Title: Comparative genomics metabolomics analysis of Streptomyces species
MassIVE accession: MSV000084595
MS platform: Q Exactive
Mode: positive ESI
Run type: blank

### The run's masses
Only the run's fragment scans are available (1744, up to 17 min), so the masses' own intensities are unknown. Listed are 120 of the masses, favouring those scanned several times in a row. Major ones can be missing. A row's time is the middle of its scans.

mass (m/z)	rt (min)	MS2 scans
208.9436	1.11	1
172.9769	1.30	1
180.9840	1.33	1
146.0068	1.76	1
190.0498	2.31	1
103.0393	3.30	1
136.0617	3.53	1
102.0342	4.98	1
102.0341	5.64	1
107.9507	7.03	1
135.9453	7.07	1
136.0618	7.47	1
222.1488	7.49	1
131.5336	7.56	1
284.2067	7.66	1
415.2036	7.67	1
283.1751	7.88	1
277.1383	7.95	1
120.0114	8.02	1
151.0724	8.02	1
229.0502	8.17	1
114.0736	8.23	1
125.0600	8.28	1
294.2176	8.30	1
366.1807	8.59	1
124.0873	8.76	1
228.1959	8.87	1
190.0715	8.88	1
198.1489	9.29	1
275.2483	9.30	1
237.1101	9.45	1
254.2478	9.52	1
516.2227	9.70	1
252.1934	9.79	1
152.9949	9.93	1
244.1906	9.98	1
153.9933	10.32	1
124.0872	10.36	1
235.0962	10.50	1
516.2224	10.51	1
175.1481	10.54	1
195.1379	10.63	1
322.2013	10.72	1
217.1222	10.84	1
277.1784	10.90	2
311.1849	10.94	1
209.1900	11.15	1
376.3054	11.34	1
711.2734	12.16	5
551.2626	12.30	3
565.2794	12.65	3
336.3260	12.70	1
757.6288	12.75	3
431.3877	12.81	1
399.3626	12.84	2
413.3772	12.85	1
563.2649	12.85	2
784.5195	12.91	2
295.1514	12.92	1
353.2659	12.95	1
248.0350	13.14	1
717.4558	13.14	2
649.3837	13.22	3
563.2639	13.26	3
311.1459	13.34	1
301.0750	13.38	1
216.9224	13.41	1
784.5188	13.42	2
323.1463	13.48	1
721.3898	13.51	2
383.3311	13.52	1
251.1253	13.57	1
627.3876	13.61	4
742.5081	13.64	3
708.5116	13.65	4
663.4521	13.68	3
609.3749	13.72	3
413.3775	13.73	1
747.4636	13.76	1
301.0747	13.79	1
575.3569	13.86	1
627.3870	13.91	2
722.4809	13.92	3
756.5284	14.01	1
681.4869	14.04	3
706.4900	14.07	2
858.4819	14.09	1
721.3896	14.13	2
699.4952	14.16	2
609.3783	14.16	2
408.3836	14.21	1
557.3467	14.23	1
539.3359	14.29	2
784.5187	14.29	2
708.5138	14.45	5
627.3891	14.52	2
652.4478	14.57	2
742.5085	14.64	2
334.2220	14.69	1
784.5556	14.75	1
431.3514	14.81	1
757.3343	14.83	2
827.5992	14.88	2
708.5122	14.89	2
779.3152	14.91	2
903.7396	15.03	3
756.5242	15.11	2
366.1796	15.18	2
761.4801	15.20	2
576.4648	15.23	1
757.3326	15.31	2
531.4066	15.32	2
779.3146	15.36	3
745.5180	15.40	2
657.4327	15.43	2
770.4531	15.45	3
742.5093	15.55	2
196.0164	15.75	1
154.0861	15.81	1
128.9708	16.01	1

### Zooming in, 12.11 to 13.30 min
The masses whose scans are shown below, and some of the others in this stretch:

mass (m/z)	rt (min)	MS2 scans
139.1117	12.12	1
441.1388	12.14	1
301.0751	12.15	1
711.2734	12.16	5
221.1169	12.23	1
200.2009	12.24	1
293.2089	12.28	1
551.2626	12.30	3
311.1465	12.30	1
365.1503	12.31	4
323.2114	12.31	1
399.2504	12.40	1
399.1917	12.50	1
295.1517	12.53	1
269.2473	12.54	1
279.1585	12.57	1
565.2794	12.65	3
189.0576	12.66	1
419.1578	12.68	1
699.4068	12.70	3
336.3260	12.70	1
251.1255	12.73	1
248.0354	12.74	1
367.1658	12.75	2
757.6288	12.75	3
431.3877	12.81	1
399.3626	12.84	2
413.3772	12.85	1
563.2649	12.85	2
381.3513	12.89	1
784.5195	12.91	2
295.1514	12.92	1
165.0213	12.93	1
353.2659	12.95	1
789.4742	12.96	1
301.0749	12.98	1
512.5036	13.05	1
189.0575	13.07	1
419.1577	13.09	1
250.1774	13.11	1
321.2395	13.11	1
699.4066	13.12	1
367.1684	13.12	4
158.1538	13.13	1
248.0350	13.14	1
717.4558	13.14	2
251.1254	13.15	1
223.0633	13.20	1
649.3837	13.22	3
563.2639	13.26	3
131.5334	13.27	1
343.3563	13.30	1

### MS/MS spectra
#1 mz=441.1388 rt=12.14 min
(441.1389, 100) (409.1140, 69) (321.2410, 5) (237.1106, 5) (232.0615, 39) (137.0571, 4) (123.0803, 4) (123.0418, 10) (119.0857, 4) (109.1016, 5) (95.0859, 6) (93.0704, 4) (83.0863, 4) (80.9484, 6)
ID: Precursor loses CH4O to 409.1140. Small ions: 123.0803 C8H11O+, 119.0857 C9H11+, 109.1016 C8H13+, 95.0859 C7H11+, 93.0704 C7H9+.

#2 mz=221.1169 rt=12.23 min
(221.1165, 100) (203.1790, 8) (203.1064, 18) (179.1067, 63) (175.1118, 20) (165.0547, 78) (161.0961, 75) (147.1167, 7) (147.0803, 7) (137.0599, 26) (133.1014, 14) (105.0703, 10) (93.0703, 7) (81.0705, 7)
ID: Ion C13H17O3+, likely [M+H]+ of C13H16O3; structure open. Estimated probability 0.79.
Fragment ions: m/z 81.0705 C6H9+; m/z 93.0703 C7H9+; m/z 105.0703 C8H9+; m/z 133.1014 C10H13+ (C3H4O3 lost); m/z 137.0599 C8H9O2+ (C5H8O lost); m/z 147.0803 C10H11O+ (C3H6O2 lost); m/z 147.1167 C11H15+ (C2H2O3 lost); m/z 161.0961 C11H13O+ (C2H4O2 lost); m/z 165.0547 C9H9O3+ (C4H8 lost); m/z 175.1118 C12H15O+ (CH2O2 lost); m/z 179.1067 C11H15O2+ (C2H2O lost); m/z 203.1064 C13H15O2+ (H2O lost); m/z 221.1165 precursor
Candidates for C13H16O3 [M+H]+, with the chance of each: 29% CC(=O)C=CC12OC1(C)C=CC(=O)C2(C)C; 5% 7-tert-butyl-1-oxaspiro[4.5]deca-6,9-diene-2,8-dione, CC(C)(C)C1=CC2(C=CC1=O)CCC(=O)O2; 66% other

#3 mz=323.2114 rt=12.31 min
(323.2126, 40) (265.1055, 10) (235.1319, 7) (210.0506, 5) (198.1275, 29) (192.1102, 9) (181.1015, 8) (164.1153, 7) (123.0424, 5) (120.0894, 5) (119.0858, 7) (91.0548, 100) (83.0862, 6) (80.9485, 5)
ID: Ion C21H27N2O+, likely [M+H]+ of C21H26N2O; structure open. Estimated probability 0.94. Likely class: Benzene and substituted derivatives.
Fragment ions: m/z 83.0862 C6H11+; m/z 91.0548 C7H7+; m/z 119.0858 C9H11+; m/z 181.1015 C14H13+; m/z 198.1275 C14H16N+; m/z 323.2126 precursor
Candidates for C21H26N2O [M+H]+, with the chance of each: 19% 3-Cyclohexyl-1,1-dibenzylurea, O=C(NC1CCCCC1)N(Cc1ccccc1)Cc1ccccc1; 81% other

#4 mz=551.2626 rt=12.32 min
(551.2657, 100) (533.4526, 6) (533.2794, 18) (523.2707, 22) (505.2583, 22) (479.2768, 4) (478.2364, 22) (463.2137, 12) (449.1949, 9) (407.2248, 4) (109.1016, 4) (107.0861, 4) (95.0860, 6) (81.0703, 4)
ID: Best ion formula, uncertain: C32H39O8+. Estimated probability 0.51.
Fragment ions: m/z 81.0703 C6H9+; m/z 95.0860 C7H11+; m/z 107.0861 C8H11+; m/z 109.1016 C8H13+; m/z 463.2137 C28H31O6+ (C4H8O2 lost); m/z 478.2364 C29H34O6+•; m/z 505.2583 C31H37O6+ (CH2O2 lost); m/z 523.2707 C31H39O7+ (CO lost); m/z 551.2657 precursor

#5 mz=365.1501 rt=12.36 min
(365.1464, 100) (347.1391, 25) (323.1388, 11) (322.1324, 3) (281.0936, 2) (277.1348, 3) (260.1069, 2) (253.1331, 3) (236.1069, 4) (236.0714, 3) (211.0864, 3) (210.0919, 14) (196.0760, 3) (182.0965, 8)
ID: Tentative formulas, best first: C21H21N2O4+, score 0.75. The first would be C21H20N2O4 as [M+H]+. If C21H21N2O4+: peaks explained: 347.1391 C21H19N2O3+, 323.1388 C19H19N2O3+, 281.0936 C16H13N2O3+, 277.1348 C18H17N2O+, 260.1069 C18H14NO+, 253.1331 C16H17N2O+, 236.1069 C16H14NO+, 236.0714 C15H10NO2+, 211.0864 C13H11N2O+, 210.0919 C14H12NO+, 196.0760 C13H10NO+, 182.0965 C13H12N+.

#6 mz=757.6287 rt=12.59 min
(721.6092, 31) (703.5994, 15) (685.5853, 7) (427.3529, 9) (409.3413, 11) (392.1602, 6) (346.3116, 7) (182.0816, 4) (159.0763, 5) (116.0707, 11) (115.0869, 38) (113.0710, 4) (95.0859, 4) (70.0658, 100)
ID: Precursor loses 2 H2O to 721.6092, 3 H2O to 703.5994. Small ions: 116.0707 C5H10NO2+, 115.0869 C5H11N2O+.

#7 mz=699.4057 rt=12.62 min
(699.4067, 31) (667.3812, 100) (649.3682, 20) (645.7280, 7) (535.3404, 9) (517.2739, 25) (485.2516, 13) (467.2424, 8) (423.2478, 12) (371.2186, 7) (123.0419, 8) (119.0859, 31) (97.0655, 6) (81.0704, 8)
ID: Ion C38H60NaO10+, likely [M+Na]+ of C38H60O10; structure open. Estimated probability 0.77.
Fragment ions: m/z 81.0704 C6H9+; m/z 97.0655 C6H9O+; m/z 119.0859 C9H11+; m/z 123.0419 C5H8NaO2+; m/z 467.2424 C26H36NaO6+; m/z 485.2516 C26H38NaO7+; m/z 535.3404 C32H48NaO5+; m/z 667.3812 C37H56NaO9+ (CH4O lost); m/z 699.4067 precursor

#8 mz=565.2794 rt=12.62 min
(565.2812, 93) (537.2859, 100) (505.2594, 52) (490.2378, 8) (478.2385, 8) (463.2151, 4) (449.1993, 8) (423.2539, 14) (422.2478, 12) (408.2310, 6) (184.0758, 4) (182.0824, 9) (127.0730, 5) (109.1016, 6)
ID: Precursor loses CO to 537.2859, C2H4O2 to 505.2594. Small ions: 109.1016 C8H13+.

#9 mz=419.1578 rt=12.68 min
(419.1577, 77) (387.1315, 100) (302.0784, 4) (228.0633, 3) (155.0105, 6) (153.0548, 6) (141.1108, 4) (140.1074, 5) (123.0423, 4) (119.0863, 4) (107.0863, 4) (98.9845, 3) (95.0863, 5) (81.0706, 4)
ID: Best ion formula, uncertain: C22H24N2NaO5+. Estimated probability 0.51.
Fragment ions: m/z 95.0863 C7H11+; m/z 140.1074 C8H14NO+; m/z 153.0548 C8H9O3+; m/z 387.1315 C21H20N2NaO4+ (CH4O lost); m/z 419.1577 precursor

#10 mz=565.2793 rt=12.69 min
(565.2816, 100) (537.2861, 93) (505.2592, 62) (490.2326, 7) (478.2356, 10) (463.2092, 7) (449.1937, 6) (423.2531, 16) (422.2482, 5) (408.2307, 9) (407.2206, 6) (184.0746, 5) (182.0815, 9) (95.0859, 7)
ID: Precursor loses CO to 537.2861, C2H4O2 to 505.2592. Small ions: 95.0859 C7H11+.

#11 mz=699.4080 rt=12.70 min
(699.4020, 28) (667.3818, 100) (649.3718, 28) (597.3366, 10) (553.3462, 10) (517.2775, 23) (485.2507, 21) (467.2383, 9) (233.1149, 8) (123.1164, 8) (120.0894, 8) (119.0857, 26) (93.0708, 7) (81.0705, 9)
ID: Ion C38H60NaO10+, likely [M+Na]+ of C38H60O10; structure open. Estimated probability 0.78.
Fragment ions: m/z 81.0705 C6H9+; m/z 93.0708 C7H9+; m/z 119.0857 C9H11+; m/z 123.1164 C9H15+; m/z 233.1149 C12H18NaO3+; m/z 485.2507 C26H38NaO7+; m/z 517.2775 C27H42NaO8+; m/z 667.3818 C37H56NaO9+ (CH4O lost); m/z 699.4020 precursor

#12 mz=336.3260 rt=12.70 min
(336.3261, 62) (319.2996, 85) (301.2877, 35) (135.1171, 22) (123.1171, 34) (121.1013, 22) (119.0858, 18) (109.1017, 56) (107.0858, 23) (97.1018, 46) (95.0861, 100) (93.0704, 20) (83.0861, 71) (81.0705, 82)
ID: Ion C22H42NO+, likely [M+H]+ of C22H41NO; structure open. Estimated probability 0.94.
Fragment ions: m/z 81.0705 C6H9+; m/z 83.0861 C6H11+; m/z 93.0704 C7H9+; m/z 95.0861 C7H11+; m/z 97.1018 C7H13+; m/z 107.0858 C8H11+; m/z 109.1017 C8H13+; m/z 119.0858 C9H11+; m/z 121.1013 C9H13+; m/z 123.1171 C9H15+; m/z 135.1171 C10H15+; m/z 319.2996 C22H39O+ (NH3 lost); m/z 336.3261 precursor

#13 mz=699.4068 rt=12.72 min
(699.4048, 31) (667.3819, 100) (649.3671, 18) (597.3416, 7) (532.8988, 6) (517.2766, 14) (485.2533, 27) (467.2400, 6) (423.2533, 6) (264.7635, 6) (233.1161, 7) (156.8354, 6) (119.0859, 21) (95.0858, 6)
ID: Ion C38H60NaO10+, likely [M+Na]+ of C38H60O10; structure open. Estimated probability 0.77.
Fragment ions: m/z 95.0858 C7H11+; m/z 119.0859 C9H11+; m/z 233.1161 C12H18NaO3+; m/z 423.2533 C27H35O4+; m/z 467.2400 C26H36NaO6+; m/z 597.3416 C33H50NaO8+; m/z 667.3819 C37H56NaO9+ (CH4O lost); m/z 699.4048 precursor

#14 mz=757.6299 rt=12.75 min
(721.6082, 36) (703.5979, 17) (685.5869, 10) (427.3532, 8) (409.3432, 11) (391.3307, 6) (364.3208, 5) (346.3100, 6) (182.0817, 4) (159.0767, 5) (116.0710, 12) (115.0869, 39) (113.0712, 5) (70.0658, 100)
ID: Small ions: 159.0767 C6H11N2O3+, 116.0710 C5H10NO2+, 115.0869 C5H11N2O+, 113.0712 C5H9N2O+.

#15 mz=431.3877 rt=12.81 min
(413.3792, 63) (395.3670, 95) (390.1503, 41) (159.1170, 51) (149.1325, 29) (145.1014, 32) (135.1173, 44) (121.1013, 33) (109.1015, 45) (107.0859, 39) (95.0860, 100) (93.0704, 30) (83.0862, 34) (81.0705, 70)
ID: Ion C29H51O2+, likely [M+H]+ of C29H50O2; structure open. Estimated probability 0.90. Likely class: Steroids and steroid derivatives.
Fragment ions: m/z 81.0705 C6H9+; m/z 83.0862 C6H11+; m/z 93.0704 C7H9+; m/z 95.0860 C7H11+; m/z 107.0859 C8H11+; m/z 109.1015 C8H13+; m/z 121.1013 C9H13+; m/z 135.1173 C10H15+; m/z 145.1014 C11H13+; m/z 149.1325 C11H17+; m/z 159.1170 C12H15+; m/z 395.3670 C29H47+ (2 H2O lost); m/z 413.3792 C29H49O+ (H2O lost)
Candidates for C29H50O2 [M+H]+, with the chance of each: 19% Stigmast-4-ene-3,6-diol, CCC(CCC(C)C1CCC2C3CC(O)C4=CC(O)CCC4(C)C3CCC12C)C(C)C; 4% CCC(CCC(C)C1CCC2C3CC4OC45CC(O)CCC5(C)C3CCC12C)C(C)C; 4% 24-Ethylcholest-14-ene-3,16-diol, CCC(CCC(C)C1C(O)C=C2C3CCC4CC(O)CCC4(C)C3CCC21C)C(C)C; 73% other

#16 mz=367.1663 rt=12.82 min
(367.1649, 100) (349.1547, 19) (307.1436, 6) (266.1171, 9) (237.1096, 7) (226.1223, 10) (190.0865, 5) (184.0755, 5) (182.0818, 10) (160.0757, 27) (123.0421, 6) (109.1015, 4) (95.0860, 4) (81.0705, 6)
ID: Ion C21H23N2O4+, likely [M+H]+ of C21H22N2O4; structure open. Estimated probability 0.89.
Fragment ions: m/z 81.0705 C6H9+; m/z 95.0860 C7H11+; m/z 109.1015 C8H13+; m/z 160.0757 C10H10NO+; m/z 182.0818 C9H12NO3+; m/z 184.0755 C12H10NO+; m/z 190.0865 C11H12NO2+; m/z 226.1223 C15H16NO+; m/z 349.1547 C21H21N2O3+ (H2O lost); m/z 367.1649 precursor
Candidates for C21H22N2O4 [M+H]+, with the chance of each: 23% Speradine a, CC(=O)C1=C(O)C2C3C4C(=O)N(C)c5cccc(c54)CC3C(C)(C)N2C1=O; 77% other

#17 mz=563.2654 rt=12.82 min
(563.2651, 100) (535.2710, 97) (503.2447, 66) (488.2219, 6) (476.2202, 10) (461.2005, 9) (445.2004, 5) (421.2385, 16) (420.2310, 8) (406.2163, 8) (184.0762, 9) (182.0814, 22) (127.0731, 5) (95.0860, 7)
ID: Best ion formula, uncertain: C34H35N4O4+. Estimated probability 0.82. Likely class: Tetrapyrroles and derivatives.
Fragment ions: m/z 95.0860 C7H11+; m/z 182.0814 C9H12NO3+; m/z 184.0762 C12H10NO+; m/z 476.2202 C30H28N4O2+•; m/z 503.2447 C32H31N4O2+ (C2H4O2 lost); m/z 535.2710 C33H35N4O3+ (CO lost); m/z 563.2651 precursor
Candidates for C34H34N4O4 [M+H]+, with the chance of each: 20% C=CC1=C(C)c2cc3[nH]c(cc4nc(cc5[nH]c(cc1n2)c(C)c5CCC(=O)O)C(CCOC=O)=C4C)c(C)c3C=C; 80% other

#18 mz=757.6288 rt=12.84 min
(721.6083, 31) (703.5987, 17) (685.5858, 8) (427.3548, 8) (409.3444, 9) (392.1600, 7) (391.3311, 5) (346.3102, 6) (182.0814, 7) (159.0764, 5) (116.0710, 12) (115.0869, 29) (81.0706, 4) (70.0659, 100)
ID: Precursor loses 2 H2O to 721.6083, 3 H2O to 703.5987. Small ions: 159.0764 C6H11N2O3+, 116.0710 C5H10NO2+, 115.0869 C5H11N2O+.

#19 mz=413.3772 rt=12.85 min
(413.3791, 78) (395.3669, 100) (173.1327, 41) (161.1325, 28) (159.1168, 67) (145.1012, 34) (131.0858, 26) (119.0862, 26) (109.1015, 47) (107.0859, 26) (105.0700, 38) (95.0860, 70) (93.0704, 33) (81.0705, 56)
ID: Comes out with scan 15, and together they fit one molecule, C29H50O2, as [M+H]+ there and [M+H-H2O]+ here. That would make the ion C29H49O+.
Fragment ions: m/z 81.0705 C6H9+; m/z 93.0704 C7H9+; m/z 95.0860 C7H11+; m/z 105.0700 C8H9+; m/z 107.0859 C8H11+; m/z 109.1015 C8H13+; m/z 119.0862 C9H11+; m/z 131.0858 C10H11+; m/z 145.1012 C11H13+; m/z 159.1168 C12H15+; m/z 161.1325 C12H17+; m/z 173.1327 C13H17+; m/z 395.3669 C29H47+ (H2O lost); m/z 413.3791 precursor

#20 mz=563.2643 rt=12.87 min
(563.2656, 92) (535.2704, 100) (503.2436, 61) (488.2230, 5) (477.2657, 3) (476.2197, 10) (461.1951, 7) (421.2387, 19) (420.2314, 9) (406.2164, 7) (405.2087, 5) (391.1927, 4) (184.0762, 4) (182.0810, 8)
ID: Best ion formula, uncertain: C34H35N4O4+. Estimated probability 0.82. Likely class: Tetrapyrroles and derivatives.
Fragment ions: m/z 182.0810 C9H12NO3+; m/z 405.2087 C27H25N4+; m/z 406.2164 C29H28NO+; m/z 488.2230 C33H30NO3+ (CH5N3O lost); m/z 535.2704 C33H35N4O3+ (CO lost); m/z 563.2656 precursor
Candidates for C34H34N4O4 [M+H]+, with the chance of each: 20% C=CC1=C(C)c2cc3[nH]c(cc4nc(cc5[nH]c(cc1n2)c(C)c5CCC(=O)O)C(CCOC=O)=C4C)c(C)c3C=C; 80% other

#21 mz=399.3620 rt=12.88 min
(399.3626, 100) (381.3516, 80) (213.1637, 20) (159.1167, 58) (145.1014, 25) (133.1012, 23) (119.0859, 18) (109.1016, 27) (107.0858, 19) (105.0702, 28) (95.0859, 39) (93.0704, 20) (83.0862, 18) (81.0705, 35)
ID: Ion formula C28H47O+; adduct and structure open. Estimated probability 1.00. Likely class: Steroids and steroid derivatives.
Fragment ions: m/z 81.0705 C6H9+; m/z 83.0862 C6H11+; m/z 93.0704 C7H9+; m/z 95.0859 C7H11+; m/z 105.0702 C8H9+; m/z 107.0858 C8H11+; m/z 109.1016 C8H13+; m/z 119.0859 C9H11+; m/z 133.1012 C10H13+; m/z 145.1014 C11H13+; m/z 159.1167 C12H15+; m/z 213.1637 C16H21+; m/z 381.3516 C28H45+ (H2O lost); m/z 399.3626 precursor

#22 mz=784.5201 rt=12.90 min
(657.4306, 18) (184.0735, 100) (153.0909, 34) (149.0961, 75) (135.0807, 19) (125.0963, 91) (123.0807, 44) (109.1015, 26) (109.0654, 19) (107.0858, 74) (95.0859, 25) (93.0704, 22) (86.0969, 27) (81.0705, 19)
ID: Small ions: 149.0961 C10H13O+, 135.0807 C9H11O+, 125.0963 C8H13O+, 123.0807 C8H11O+, 109.1015 C8H13+, 109.0654 C7H9O+, 107.0858 C8H11+, 95.0859 C7H11+, 93.0704 C7H9+, 86.0969 C5H12N+, 81.0705 C6H9+.

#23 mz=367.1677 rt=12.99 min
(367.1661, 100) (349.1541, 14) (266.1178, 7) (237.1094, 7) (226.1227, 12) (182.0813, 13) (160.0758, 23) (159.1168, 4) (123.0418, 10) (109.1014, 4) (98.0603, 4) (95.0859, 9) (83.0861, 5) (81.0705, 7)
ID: Best ion formula, uncertain: C21H23N2O4+. Estimated probability 0.80.
Fragment ions: m/z 81.0705 C6H9+; m/z 83.0861 C6H11+; m/z 95.0859 C7H11+; m/z 98.0603 C5H8NO+; m/z 109.1014 C8H13+; m/z 159.1168 C12H15+; m/z 160.0758 C10H10NO+; m/z 182.0813 C9H12NO3+; m/z 226.1227 C15H16NO+; m/z 266.1178 C17H16NO2+; m/z 367.1661 precursor

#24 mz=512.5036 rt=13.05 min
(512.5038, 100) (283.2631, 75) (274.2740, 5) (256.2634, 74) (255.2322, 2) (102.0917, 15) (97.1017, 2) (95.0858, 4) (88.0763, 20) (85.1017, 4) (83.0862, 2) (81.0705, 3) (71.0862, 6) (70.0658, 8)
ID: Ion formula C32H66NO3+; adduct and structure open. Estimated probability 0.99.
Fragment ions: m/z 70.0658 C4H8N+; m/z 71.0862 C5H11+; m/z 81.0705 C6H9+; m/z 85.1017 C6H13+; m/z 88.0763 C4H10NO+; m/z 95.0858 C7H11+; m/z 102.0917 C5H12NO+; m/z 256.2634 C16H34NO+; m/z 274.2740 C16H36NO2+; m/z 283.2631 C18H35O2+; m/z 512.5038 precursor

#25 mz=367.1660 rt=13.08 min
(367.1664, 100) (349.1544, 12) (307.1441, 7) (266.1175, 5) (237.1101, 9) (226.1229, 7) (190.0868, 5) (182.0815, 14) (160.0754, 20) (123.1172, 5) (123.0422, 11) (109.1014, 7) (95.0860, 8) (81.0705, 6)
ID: Best ion formula, uncertain: C21H23N2O4+. Estimated probability 0.80.
Fragment ions: m/z 81.0705 C6H9+; m/z 95.0860 C7H11+; m/z 109.1014 C8H13+; m/z 123.1172 C9H15+; m/z 160.0754 C10H10NO+; m/z 182.0815 C9H12NO3+; m/z 190.0868 C11H12NO2+; m/z 226.1229 C15H16NO+; m/z 266.1175 C17H16NO2+; m/z 307.1441 C19H19N2O2+ (C2H4O2 lost); m/z 349.1544 C21H21N2O3+ (H2O lost); m/z 367.1664 precursor

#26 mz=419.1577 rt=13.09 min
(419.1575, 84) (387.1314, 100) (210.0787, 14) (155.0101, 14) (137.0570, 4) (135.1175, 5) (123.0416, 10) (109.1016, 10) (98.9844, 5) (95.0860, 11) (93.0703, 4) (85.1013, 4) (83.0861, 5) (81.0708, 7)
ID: Best ion formula, uncertain: C22H24N2NaO5+. Estimated probability 0.51.
Fragment ions: m/z 81.0708 C6H9+; m/z 83.0861 C6H11+; m/z 85.1013 C6H13+; m/z 93.0703 C7H9+; m/z 95.0860 C7H11+; m/z 109.1016 C8H13+; m/z 123.0416 C5H8NaO2+; m/z 135.1175 C10H15+; m/z 137.0570 C6H10NaO2+; m/z 210.0787 C13H10N2O+•; m/z 387.1314 C21H20N2NaO4+ (CH4O lost); m/z 419.1575 precursor

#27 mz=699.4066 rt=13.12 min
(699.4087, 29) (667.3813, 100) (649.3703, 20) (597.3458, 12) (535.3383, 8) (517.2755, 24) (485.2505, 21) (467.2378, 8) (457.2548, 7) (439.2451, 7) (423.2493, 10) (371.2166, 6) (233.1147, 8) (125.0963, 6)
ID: Ion C38H60NaO10+, likely [M+Na]+ of C38H60O10; structure open. Estimated probability 0.79.
Fragment ions: m/z 125.0963 C8H13O+; m/z 233.1147 C12H18NaO3+; m/z 439.2451 C25H36NaO5+; m/z 667.3813 C37H56NaO9+ (CH4O lost); m/z 699.4087 precursor

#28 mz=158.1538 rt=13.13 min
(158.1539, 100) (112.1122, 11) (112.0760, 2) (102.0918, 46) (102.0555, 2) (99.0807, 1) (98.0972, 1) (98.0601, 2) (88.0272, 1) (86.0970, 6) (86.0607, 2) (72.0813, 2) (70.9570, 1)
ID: Ion C9H20NO+, likely [M+H]+ of C9H19NO; structure open. Estimated probability 0.93.
Fragment ions: m/z 72.0813 C4H10N+ (C5H10O lost); m/z 86.0607 C4H8NO+ (C5H12 lost); m/z 86.0970 C5H12N+ (C4H8O lost); m/z 102.0918 C5H12NO+ (C4H8 lost); m/z 112.1122 C7H14N+ (C2H6O lost); m/z 158.1539 precursor
Candidates for C9H19NO [M+H]+, with the chance of each: 11% N,N-dibutylformamide, CCCCN(C=O)CCCC; 4% N-(2-methylpropyl)pentanamide, CCCCC(=O)NCC(C)C; 85% other

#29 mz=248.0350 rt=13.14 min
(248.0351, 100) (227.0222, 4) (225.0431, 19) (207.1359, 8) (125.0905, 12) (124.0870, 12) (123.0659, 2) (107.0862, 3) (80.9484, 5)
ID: Small ions: 124.0870 C6H10N3+.

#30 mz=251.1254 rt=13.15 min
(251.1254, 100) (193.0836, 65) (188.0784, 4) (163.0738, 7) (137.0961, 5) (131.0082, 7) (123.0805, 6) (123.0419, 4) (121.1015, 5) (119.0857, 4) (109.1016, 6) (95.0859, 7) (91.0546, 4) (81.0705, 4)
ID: Ion formula C12H20NaO4+; adduct and structure open. Estimated probability 0.96.
Fragment ions: m/z 81.0705 C6H9+; m/z 91.0546 C7H7+; m/z 95.0859 C7H11+; m/z 109.1016 C8H13+; m/z 119.0857 C9H11+; m/z 121.1015 C9H13+; m/z 123.0419 C5H8NaO2+; m/z 123.0805 C8H11O+; m/z 137.0961 C9H13O+; m/z 163.0738 C8H12NaO2+ (C4H8O2 lost); m/z 193.0836 C9H14NaO3+ (C3H6O lost); m/z 251.1254 precursor

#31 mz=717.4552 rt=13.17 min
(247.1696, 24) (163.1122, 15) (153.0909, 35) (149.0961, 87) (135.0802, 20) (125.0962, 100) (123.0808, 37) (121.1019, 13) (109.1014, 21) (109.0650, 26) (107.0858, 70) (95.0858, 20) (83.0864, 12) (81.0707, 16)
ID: Ion formula C41H65O10+; adduct and structure open. Estimated probability 0.93.
Fragment ions: m/z 81.0707 C6H9+; m/z 83.0864 C6H11+; m/z 95.0858 C7H11+; m/z 107.0858 C8H11+; m/z 109.0650 C7H9O+; m/z 109.1014 C8H13+; m/z 121.1019 C9H13+; m/z 123.0808 C8H11O+; m/z 125.0962 C8H13O+; m/z 135.0802 C9H11O+; m/z 149.0961 C10H13O+; m/z 153.0909 C9H13O2+; m/z 163.1122 C11H15O+; m/z 247.1696 C16H23O2+

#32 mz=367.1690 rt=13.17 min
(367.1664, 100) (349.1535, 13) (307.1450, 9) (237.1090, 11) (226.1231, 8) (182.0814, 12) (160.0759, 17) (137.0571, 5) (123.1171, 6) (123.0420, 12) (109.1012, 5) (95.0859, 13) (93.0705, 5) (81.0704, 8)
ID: Small ions: 123.1171 C9H15+, 109.1012 C8H13+, 95.0859 C7H11+, 93.0705 C7H9+, 81.0704 C6H9+.

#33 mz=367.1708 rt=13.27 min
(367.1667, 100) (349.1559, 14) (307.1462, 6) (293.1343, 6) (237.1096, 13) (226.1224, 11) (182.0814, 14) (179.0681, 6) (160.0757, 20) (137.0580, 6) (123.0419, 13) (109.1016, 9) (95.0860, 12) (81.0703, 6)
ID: Small ions: 160.0757 C10H10NO+, 109.1016 C8H13+, 95.0860 C7H11+, 81.0703 C6H9+.

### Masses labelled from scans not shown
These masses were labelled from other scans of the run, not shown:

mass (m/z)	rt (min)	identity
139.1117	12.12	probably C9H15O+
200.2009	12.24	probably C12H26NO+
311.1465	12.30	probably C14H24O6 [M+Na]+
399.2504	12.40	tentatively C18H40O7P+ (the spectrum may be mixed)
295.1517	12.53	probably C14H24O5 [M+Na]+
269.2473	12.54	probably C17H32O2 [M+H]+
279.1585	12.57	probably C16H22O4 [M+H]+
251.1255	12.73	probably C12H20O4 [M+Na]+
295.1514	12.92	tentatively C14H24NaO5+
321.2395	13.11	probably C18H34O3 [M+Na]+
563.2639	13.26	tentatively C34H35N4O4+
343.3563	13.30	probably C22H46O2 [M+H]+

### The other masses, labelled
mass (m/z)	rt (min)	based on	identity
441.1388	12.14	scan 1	no label
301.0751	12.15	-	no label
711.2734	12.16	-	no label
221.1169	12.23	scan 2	probably C13H16O3 [M+H]+
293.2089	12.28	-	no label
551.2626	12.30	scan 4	tentatively C32H39O8+
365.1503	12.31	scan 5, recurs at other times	no label (perhaps background, or a peak's tail)
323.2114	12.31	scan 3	probably C21H26N2O [M+H]+
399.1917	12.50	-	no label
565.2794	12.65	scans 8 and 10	no label
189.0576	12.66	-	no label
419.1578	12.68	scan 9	tentatively C22H24N2NaO5+
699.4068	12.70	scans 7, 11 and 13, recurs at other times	probably C38H60O10 [M+Na]+ (perhaps background, or a peak's tail)
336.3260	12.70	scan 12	probably C22H41NO [M+H]+
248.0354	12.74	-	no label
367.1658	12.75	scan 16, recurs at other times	probably C21H22N2O4 [M+H]+ (perhaps background, or a peak's tail)
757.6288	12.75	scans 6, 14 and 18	no label
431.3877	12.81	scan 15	probably C29H50O2 [M+H]+
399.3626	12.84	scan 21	C28H47O+
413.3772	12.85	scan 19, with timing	probably [M+H-H2O]+ of the molecule that gives 431.3877 (C29H50O2)
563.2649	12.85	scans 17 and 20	tentatively C34H35N4O4+
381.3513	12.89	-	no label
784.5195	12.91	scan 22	no label
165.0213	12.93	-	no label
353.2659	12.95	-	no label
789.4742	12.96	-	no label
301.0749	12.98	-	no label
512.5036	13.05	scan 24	C32H66NO3+
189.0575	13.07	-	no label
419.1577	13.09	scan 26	tentatively C22H24N2NaO5+
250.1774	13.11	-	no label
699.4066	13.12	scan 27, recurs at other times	probably C38H60O10 [M+Na]+ (perhaps background, or a peak's tail)
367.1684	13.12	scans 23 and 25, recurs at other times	tentatively C21H23N2O4+ (perhaps background, or a peak's tail)
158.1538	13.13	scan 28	probably C9H19NO [M+H]+
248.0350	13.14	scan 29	no label
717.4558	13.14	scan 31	C41H65O10+
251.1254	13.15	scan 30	C12H20NaO4+
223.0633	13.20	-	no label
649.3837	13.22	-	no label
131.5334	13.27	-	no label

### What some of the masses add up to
- At 12.81 min, 2 masses probably come from one molecule, C29H50O2: 431.3877 [M+H]+ and 413.3772 [M+H-H2O]+.